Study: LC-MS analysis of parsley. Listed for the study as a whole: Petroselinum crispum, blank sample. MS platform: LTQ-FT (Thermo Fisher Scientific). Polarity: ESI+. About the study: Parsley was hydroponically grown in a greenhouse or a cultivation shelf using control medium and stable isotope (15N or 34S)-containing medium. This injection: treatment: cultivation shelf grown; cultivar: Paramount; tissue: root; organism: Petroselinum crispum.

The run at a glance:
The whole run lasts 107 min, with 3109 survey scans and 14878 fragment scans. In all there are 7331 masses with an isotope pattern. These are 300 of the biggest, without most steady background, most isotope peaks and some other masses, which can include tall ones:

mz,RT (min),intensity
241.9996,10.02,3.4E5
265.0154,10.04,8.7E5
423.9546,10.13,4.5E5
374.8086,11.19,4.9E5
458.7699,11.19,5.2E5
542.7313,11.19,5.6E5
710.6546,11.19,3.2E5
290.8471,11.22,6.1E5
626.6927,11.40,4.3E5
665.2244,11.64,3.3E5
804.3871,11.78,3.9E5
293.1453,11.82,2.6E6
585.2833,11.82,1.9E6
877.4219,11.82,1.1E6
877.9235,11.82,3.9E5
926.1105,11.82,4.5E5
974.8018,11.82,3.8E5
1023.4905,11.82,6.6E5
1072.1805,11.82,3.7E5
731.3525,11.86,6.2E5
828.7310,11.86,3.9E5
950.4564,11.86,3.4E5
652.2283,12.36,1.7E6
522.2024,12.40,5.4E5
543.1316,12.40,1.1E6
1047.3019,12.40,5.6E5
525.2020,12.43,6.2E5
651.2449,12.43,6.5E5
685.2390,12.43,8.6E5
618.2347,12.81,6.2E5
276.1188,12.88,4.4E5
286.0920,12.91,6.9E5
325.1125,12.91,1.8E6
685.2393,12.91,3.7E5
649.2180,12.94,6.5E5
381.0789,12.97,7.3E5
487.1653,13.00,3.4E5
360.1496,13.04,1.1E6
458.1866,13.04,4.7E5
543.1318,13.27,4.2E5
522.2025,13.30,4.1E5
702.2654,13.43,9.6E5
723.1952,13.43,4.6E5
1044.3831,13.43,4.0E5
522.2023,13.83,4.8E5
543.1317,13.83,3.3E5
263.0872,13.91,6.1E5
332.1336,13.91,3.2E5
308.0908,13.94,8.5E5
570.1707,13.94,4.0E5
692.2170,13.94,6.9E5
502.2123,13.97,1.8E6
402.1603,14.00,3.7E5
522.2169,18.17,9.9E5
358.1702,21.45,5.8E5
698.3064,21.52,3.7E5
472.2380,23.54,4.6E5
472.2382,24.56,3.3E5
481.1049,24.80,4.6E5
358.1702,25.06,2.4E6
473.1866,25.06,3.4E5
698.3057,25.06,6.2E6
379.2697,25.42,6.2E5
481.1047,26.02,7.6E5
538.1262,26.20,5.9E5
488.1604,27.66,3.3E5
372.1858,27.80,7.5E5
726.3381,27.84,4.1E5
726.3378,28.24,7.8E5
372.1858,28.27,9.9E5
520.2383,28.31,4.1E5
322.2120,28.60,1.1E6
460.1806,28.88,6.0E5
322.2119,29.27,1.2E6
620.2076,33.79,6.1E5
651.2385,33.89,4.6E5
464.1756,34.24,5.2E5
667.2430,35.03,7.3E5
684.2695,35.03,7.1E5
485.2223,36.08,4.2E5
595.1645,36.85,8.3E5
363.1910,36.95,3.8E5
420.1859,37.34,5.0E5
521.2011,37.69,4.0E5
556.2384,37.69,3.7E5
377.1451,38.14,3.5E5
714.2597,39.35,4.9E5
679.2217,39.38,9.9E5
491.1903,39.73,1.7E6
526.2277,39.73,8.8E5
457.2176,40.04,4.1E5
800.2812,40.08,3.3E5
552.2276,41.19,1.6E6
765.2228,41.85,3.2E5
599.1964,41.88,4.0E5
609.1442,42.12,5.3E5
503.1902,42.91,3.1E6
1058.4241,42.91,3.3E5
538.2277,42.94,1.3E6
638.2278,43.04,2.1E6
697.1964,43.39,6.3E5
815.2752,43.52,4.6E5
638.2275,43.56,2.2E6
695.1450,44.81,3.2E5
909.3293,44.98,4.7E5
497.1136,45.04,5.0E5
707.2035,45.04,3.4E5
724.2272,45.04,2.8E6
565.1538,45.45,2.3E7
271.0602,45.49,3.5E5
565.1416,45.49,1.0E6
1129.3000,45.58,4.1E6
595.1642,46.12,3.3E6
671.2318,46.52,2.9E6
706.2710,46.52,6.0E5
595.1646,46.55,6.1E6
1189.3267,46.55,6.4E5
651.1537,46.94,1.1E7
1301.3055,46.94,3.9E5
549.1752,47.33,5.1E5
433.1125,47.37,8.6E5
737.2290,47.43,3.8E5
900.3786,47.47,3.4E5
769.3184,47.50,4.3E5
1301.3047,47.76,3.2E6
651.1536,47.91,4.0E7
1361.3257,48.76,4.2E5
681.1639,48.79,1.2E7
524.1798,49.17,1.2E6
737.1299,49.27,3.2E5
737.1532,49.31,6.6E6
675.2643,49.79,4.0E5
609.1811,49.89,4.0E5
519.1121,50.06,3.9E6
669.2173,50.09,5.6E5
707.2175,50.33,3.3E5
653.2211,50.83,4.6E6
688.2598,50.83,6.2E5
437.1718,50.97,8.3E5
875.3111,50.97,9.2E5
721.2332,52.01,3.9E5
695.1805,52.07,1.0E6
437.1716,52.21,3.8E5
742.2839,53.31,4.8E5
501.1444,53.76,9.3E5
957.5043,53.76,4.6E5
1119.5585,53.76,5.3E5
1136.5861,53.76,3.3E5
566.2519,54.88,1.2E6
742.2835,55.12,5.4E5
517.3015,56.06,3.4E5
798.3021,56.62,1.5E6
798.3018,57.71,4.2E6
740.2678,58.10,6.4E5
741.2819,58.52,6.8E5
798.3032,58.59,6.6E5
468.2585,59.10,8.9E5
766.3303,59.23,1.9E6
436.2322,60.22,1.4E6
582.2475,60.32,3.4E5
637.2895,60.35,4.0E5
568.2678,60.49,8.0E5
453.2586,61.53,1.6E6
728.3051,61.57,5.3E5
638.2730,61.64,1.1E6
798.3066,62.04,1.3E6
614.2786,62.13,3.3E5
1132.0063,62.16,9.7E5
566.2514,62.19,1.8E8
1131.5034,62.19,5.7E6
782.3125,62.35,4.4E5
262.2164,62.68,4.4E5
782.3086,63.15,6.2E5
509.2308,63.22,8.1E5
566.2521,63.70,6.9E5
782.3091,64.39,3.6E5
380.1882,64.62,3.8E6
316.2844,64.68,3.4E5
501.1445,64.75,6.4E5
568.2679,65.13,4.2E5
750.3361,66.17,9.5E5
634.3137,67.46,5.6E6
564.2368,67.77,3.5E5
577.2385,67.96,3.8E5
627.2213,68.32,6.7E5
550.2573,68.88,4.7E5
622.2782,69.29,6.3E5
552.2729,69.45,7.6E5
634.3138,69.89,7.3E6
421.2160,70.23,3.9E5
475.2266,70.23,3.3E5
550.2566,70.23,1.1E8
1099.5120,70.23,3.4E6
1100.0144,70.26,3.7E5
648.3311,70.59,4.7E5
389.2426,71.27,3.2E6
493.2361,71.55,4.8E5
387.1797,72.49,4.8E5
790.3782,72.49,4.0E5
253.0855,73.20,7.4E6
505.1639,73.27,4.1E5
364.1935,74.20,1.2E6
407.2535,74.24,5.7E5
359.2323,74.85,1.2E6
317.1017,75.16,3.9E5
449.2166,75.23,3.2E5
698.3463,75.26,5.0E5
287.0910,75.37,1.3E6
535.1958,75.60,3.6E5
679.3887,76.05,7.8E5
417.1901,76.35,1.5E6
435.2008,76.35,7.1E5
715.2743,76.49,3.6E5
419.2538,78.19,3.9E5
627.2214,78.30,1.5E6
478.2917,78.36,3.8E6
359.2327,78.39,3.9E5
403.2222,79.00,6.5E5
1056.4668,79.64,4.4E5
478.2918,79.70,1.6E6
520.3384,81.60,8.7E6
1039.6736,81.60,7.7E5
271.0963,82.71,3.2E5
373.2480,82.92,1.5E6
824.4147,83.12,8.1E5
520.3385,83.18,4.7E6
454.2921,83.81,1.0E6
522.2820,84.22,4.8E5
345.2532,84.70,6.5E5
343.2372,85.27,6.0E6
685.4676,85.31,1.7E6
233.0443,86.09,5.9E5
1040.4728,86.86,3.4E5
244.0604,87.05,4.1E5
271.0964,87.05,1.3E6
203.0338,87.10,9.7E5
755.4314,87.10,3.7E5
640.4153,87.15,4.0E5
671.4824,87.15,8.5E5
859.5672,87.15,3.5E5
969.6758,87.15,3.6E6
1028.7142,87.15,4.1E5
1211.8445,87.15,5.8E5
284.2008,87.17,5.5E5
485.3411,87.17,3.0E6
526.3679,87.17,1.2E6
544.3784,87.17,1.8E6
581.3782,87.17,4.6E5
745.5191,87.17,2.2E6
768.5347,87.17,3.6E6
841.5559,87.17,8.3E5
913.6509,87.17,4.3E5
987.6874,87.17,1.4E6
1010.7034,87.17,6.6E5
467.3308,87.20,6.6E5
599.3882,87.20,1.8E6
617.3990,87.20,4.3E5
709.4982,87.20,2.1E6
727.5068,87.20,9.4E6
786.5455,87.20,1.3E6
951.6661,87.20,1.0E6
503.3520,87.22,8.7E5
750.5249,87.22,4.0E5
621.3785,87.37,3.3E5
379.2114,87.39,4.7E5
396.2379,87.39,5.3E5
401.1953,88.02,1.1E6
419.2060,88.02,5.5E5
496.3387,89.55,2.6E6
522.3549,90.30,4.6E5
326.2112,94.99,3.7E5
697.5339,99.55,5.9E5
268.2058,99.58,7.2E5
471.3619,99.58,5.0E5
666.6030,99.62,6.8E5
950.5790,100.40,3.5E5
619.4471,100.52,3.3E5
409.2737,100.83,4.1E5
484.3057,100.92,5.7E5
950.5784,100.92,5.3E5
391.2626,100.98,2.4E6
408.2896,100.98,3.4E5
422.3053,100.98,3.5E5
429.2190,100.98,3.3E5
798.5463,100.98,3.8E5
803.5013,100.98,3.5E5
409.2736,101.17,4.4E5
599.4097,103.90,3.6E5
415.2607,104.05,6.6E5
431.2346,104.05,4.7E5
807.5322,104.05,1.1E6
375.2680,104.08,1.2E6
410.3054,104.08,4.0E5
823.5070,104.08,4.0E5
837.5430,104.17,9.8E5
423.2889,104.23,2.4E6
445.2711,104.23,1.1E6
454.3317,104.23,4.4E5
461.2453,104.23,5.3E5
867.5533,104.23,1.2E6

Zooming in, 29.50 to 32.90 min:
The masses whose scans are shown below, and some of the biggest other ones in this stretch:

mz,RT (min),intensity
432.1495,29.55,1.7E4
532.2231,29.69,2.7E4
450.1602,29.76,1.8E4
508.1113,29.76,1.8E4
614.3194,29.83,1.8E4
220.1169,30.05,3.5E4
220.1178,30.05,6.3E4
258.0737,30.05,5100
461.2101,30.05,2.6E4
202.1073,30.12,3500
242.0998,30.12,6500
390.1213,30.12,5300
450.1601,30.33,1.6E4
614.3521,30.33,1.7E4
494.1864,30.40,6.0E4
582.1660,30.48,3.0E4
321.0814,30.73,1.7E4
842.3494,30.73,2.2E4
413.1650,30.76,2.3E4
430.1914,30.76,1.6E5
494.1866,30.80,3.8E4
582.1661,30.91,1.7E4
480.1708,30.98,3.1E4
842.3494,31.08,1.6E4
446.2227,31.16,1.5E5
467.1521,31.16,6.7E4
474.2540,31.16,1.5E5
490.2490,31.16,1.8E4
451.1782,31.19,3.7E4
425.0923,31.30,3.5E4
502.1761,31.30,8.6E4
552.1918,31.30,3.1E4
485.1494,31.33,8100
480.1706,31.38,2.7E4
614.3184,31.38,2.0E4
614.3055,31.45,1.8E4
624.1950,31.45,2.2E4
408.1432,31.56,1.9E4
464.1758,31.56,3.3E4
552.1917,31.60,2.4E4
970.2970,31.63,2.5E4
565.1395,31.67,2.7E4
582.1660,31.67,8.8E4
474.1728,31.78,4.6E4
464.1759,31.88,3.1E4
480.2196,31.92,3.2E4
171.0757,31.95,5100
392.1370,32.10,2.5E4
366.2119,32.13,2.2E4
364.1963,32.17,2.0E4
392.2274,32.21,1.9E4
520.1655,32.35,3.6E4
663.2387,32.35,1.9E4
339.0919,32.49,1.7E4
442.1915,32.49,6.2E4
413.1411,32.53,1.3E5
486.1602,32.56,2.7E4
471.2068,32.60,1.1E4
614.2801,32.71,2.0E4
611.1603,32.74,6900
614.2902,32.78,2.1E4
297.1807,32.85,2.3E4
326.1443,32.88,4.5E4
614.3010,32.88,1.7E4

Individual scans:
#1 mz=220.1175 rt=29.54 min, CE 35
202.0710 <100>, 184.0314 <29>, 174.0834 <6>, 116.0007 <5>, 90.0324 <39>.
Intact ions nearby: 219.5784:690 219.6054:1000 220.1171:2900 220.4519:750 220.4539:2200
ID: Ion formula probably C9H18NO5+. A better scan would help confirm this. Much of the strong signal is not assigned to this ion. The spectrum may be mixed.

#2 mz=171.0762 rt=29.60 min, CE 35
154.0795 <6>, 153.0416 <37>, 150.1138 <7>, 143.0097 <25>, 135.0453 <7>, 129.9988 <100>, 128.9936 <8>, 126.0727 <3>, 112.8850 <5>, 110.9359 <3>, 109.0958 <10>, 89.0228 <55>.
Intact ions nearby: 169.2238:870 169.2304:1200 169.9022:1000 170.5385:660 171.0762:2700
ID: Ion formula probably C7H11N2O3+. Much of the strong signal is not assigned to this ion.

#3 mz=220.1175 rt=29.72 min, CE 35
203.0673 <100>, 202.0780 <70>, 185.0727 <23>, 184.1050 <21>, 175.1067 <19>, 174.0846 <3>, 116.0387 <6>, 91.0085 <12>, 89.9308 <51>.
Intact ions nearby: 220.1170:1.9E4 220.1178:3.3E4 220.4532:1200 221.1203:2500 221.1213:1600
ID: Ion formula probably C9H18NO5+. A better scan would help confirm this. Much of the strong signal is not assigned to this ion.

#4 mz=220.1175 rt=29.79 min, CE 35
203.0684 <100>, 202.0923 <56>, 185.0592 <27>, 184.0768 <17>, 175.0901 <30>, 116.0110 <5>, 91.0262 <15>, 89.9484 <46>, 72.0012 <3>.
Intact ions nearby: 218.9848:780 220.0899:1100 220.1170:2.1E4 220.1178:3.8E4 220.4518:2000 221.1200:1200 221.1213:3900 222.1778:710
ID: Ion formula probably C9H18NO5+. A better scan would help confirm this. Much of the strong signal is not assigned to this ion.

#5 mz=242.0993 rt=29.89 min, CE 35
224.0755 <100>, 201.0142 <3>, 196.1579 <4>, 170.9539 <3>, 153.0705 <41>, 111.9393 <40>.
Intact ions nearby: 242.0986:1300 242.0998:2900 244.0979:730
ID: This mass peaks at the same time as that of scan 1, and the two masses fit one molecule, C9H17NO5, as [M+H]+ there and [M+Na]+ here. That would make the ion C9H17NNaO5+.

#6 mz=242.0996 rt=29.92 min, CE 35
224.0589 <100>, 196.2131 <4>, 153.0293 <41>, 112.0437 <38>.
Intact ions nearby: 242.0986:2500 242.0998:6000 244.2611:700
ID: This mass peaks at the same time as that of scan 1, and the two masses fit one molecule, C9H17NO5, as [M+H]+ there and [M+Na]+ here. The ion is then C9H17NNaO5+.

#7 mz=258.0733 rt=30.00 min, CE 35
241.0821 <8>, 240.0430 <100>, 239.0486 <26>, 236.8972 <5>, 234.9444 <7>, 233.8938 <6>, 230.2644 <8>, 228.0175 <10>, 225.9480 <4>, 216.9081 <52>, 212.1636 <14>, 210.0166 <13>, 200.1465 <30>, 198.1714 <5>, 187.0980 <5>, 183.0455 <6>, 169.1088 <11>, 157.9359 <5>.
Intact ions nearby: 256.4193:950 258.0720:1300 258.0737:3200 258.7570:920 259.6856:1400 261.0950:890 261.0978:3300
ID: This mass peaks at the same time as that of scan 1, and together they fit one molecule, C9H17NO5, as [M+H]+ there and [M+K]+ here. The ion is then C9H17KNO5+.

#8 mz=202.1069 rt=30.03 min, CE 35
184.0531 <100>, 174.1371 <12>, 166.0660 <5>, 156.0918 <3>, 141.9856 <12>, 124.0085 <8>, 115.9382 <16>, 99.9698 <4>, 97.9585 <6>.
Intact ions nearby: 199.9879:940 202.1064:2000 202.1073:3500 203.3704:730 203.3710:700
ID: Ion formula probably C9H16NO4+. Another ion of the same compound would help confirm this. Much of the strong signal is not assigned to this ion.

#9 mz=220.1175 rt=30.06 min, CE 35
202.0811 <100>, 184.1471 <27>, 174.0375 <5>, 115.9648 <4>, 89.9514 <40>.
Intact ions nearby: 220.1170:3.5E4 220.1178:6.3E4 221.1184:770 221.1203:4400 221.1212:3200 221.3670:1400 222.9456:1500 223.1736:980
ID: Ion formula probably C9H18NO5+. Much of the strong signal is not assigned to this ion.

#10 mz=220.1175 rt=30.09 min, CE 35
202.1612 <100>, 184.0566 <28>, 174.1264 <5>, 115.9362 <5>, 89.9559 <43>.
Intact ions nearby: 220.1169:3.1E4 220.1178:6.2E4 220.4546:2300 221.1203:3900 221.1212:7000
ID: Ion formula probably C9H18NO5+. Much of the strong signal is not assigned to this ion.

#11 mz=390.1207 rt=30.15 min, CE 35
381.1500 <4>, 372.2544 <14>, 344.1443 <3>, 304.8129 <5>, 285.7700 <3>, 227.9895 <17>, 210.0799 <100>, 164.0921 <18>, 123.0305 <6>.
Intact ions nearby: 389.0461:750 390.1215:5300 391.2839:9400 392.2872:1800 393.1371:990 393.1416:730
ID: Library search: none. Ranked ion formulas (unconfirmed): C16H24NO8S+ 0.12.

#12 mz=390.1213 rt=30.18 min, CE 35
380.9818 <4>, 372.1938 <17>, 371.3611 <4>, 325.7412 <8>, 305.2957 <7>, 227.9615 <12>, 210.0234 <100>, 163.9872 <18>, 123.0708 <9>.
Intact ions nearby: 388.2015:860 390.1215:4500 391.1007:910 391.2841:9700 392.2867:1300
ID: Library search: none. Ranked ion formulas (unconfirmed): C19H21ClN3O4+ 0.28.

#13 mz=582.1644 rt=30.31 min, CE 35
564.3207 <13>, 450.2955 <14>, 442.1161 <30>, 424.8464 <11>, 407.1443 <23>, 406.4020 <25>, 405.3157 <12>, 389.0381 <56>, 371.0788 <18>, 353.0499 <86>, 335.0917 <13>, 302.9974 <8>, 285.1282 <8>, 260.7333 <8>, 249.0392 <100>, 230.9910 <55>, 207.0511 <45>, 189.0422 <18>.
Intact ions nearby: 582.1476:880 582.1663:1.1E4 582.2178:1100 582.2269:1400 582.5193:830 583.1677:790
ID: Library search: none. No formula scored well.

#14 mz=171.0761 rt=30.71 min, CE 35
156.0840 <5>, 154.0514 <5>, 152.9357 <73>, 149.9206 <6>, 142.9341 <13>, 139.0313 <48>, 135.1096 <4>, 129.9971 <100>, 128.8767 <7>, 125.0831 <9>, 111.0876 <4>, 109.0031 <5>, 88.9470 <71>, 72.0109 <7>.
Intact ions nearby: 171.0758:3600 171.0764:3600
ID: Ion formula probably C7H11N2O3+. Much of the strong signal is not assigned to this ion.

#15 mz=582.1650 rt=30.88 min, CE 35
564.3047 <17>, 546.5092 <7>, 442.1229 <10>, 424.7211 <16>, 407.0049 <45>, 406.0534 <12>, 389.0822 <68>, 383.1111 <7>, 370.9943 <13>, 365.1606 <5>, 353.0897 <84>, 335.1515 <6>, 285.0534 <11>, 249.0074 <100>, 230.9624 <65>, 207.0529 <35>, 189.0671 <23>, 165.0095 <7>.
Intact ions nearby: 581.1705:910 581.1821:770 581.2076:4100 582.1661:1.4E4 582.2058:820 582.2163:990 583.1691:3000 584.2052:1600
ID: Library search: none. No formula scored well.

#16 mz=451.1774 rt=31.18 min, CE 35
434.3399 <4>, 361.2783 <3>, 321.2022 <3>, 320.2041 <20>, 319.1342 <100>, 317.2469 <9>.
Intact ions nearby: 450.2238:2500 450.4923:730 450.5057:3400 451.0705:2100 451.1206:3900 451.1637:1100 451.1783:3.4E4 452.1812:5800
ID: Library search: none. Ranked ion formulas (unconfirmed): C22H28N4NaO3S+ 0.10. Precursor loses C5H8O4 to 319.1342.

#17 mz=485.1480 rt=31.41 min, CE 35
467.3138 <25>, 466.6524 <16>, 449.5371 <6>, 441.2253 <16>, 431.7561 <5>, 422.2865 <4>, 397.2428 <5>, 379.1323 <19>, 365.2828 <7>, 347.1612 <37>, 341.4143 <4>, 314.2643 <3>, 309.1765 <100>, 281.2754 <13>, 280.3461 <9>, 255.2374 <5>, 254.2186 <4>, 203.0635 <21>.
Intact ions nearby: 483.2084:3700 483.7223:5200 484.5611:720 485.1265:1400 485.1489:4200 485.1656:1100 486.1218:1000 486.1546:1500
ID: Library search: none. Ranked ion formulas (unconfirmed): C29H23F2N2OS+ 0.11.

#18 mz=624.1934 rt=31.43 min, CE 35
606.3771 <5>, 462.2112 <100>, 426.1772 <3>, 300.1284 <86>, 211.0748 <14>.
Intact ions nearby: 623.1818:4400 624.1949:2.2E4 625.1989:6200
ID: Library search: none. Ranked ion formulas (unconfirmed): C28H34NO15+ 0.56. Top candidate: [M+NH4]+ of C28H30O15. If C28H34NO15+: fragment formulas: 462.2112 C24H32NO8+, 300.1284 C10H22NO9+, 211.0748 C14H11O2+.

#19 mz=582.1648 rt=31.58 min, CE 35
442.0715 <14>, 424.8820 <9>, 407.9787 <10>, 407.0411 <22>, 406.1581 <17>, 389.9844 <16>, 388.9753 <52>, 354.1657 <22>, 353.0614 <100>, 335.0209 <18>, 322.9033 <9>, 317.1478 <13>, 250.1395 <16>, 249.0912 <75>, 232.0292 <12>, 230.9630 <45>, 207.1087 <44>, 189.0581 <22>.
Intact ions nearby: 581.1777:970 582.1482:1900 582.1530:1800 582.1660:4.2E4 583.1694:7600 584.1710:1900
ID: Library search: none. No formula scored well.

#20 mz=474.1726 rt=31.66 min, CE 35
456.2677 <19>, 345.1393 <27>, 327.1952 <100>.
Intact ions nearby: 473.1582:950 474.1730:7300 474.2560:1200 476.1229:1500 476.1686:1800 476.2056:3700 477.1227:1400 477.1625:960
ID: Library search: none. Ranked ion formulas (unconfirmed): C22H29NNaO9+ 0.15.

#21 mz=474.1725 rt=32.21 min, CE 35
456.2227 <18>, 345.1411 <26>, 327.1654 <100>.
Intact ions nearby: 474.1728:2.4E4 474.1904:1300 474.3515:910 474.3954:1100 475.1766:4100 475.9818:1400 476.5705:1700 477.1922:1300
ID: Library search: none. Ranked ion formulas (unconfirmed): C22H29NNaO9+ 0.12.

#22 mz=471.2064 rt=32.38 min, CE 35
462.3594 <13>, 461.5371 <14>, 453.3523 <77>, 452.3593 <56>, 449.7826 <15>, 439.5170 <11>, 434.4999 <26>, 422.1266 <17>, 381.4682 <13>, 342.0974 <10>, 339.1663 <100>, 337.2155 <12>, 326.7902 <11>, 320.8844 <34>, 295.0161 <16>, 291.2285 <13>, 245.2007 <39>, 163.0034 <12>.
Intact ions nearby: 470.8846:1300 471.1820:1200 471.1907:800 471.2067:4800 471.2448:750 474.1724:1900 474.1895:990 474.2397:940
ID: Ion formula probably C19H35O13+. Much of the strong signal is not assigned to this ion.

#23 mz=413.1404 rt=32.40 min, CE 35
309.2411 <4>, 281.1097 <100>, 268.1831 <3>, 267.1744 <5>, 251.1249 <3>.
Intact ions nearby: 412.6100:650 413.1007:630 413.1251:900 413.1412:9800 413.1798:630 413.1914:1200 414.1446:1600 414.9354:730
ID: [M+H]+ of C15H20N6O8; best candidate, uncertain: N6-Threonylcarbamoyladenosine, CC(O)C(NC(=O)Nc1ncnc2c1ncn2C1OC(CO)C(O)C1O)C(=O)O. A better scan would help confirm this.
Peaks: m/z 281.1097 C8H17N4O7+
Structure candidates for C15H20N6O8 [M+H]+, most likely first: 0.61 N6-Threonylcarbamoyladenosine, CC(O)C(NC(=O)Nc1ncnc2c1ncn2C1OC(CO)C(O)C1O)C(=O)O; 0.39 none of these

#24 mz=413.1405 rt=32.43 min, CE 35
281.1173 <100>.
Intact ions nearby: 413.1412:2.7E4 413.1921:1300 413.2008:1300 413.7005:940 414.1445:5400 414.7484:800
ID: Ion formula probably C15H21N6O8+. A better scan would help confirm this.

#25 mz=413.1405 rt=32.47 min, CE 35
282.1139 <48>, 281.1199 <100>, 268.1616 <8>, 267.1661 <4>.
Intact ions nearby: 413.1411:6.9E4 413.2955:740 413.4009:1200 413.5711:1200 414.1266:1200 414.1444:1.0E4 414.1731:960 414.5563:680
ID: [M+H]+ of C15H20N6O8; best candidate, uncertain: N6-Threonylcarbamoyladenosine, CC(O)C(NC(=O)Nc1ncnc2c1ncn2C1OC(CO)C(O)C1O)C(=O)O. A better scan would help confirm this.
Peaks: m/z 281.1199 C7H17N6O6+
Structure candidates for C15H20N6O8 [M+H]+, most likely first: 0.61 N6-Threonylcarbamoyladenosine, CC(O)C(NC(=O)Nc1ncnc2c1ncn2C1OC(CO)C(O)C1O)C(=O)O; 0.39 none of these

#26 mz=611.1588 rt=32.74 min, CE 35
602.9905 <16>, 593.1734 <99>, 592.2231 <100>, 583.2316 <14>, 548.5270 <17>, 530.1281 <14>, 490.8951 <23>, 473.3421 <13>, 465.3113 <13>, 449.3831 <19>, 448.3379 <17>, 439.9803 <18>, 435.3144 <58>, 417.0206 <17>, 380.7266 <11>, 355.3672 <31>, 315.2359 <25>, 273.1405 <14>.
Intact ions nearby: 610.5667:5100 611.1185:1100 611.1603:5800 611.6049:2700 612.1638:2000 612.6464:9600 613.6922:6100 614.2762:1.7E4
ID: Ion formula probably C27H31O16+. A better scan would help confirm this. Much of the strong signal is not assigned to this ion. The spectrum may be mixed.

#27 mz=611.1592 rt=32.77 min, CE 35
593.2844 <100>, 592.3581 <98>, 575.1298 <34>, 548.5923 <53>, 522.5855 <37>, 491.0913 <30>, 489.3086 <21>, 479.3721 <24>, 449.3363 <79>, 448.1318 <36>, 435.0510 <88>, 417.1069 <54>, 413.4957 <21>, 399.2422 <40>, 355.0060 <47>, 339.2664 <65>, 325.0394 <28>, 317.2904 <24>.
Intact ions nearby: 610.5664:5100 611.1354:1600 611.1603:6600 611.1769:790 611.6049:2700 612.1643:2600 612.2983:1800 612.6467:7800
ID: Ion formula probably C27H31O16+. A better scan would help confirm this. Much of the strong signal is not assigned to this ion. The spectrum may be mixed.

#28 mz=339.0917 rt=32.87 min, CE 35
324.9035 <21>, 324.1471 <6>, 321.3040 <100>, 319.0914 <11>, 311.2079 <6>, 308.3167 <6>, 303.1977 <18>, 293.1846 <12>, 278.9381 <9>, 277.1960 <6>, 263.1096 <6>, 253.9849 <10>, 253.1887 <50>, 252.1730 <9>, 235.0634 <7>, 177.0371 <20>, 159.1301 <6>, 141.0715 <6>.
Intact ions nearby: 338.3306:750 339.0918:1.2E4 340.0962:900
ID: Ion formula probably C12H19O11+. Much of the strong signal is not assigned to this ion.

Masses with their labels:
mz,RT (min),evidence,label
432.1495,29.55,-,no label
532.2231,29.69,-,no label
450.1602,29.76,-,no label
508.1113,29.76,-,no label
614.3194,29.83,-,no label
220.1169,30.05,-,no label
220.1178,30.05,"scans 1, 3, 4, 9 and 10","tentatively C9H18NO5+ (the spectrum may be mixed), which with 242.0998, 258.0737 and 461.2101 fits [M+H]+ of C9H17NO5"
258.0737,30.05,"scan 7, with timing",probably [M+K]+ of the molecule that gives 220.1178 (tentatively C9H17NO5)
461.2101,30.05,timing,probably [2M+Na]+ of the molecule that gives 220.1178 (tentatively C9H17NO5)
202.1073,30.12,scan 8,tentatively C9H16NO4+ (the spectrum may be mixed)
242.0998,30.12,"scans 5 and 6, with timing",probably [M+Na]+ of the molecule that gives 220.1178 (tentatively C9H17NO5)
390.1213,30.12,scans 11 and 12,no label
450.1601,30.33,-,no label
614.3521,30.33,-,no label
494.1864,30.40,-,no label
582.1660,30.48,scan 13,no label
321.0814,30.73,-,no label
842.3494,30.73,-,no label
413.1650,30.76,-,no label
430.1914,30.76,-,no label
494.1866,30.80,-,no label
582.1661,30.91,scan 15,no label
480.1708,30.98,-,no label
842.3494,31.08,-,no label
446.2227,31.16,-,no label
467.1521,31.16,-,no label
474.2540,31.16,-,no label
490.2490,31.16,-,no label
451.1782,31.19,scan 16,no label
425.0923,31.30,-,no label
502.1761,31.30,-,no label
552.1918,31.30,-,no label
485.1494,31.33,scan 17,no label
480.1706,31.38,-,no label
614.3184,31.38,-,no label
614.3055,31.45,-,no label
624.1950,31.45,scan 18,no label
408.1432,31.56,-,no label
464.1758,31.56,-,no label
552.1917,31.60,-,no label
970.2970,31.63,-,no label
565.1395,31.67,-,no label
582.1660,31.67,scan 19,no label
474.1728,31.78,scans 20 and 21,no label
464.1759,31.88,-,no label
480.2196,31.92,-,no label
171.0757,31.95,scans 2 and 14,tentatively C7H11N2O3+ (the spectrum may be mixed)
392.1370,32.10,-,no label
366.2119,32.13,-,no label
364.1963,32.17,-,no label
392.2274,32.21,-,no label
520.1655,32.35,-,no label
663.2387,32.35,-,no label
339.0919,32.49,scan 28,tentatively C12H19O11+ (the spectrum may be mixed)
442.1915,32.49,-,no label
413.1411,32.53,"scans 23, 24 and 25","tentatively N6-Threonylcarbamoyladenosine, C15H20N6O8 [M+H]+"
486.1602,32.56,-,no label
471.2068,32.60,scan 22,tentatively C19H35O13+ (the spectrum may be mixed)
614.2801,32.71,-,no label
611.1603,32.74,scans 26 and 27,tentatively C27H31O16+ (the spectrum may be mixed)
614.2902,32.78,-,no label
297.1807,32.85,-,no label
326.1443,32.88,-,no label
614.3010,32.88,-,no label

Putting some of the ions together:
- At 30.05 min, 4 masses probably come from one molecule, C9H17NO5: 220.1178 [M+H]+, 242.0998 [M+Na]+, 258.0737 [M+K]+ and 461.2101 [2M+Na]+.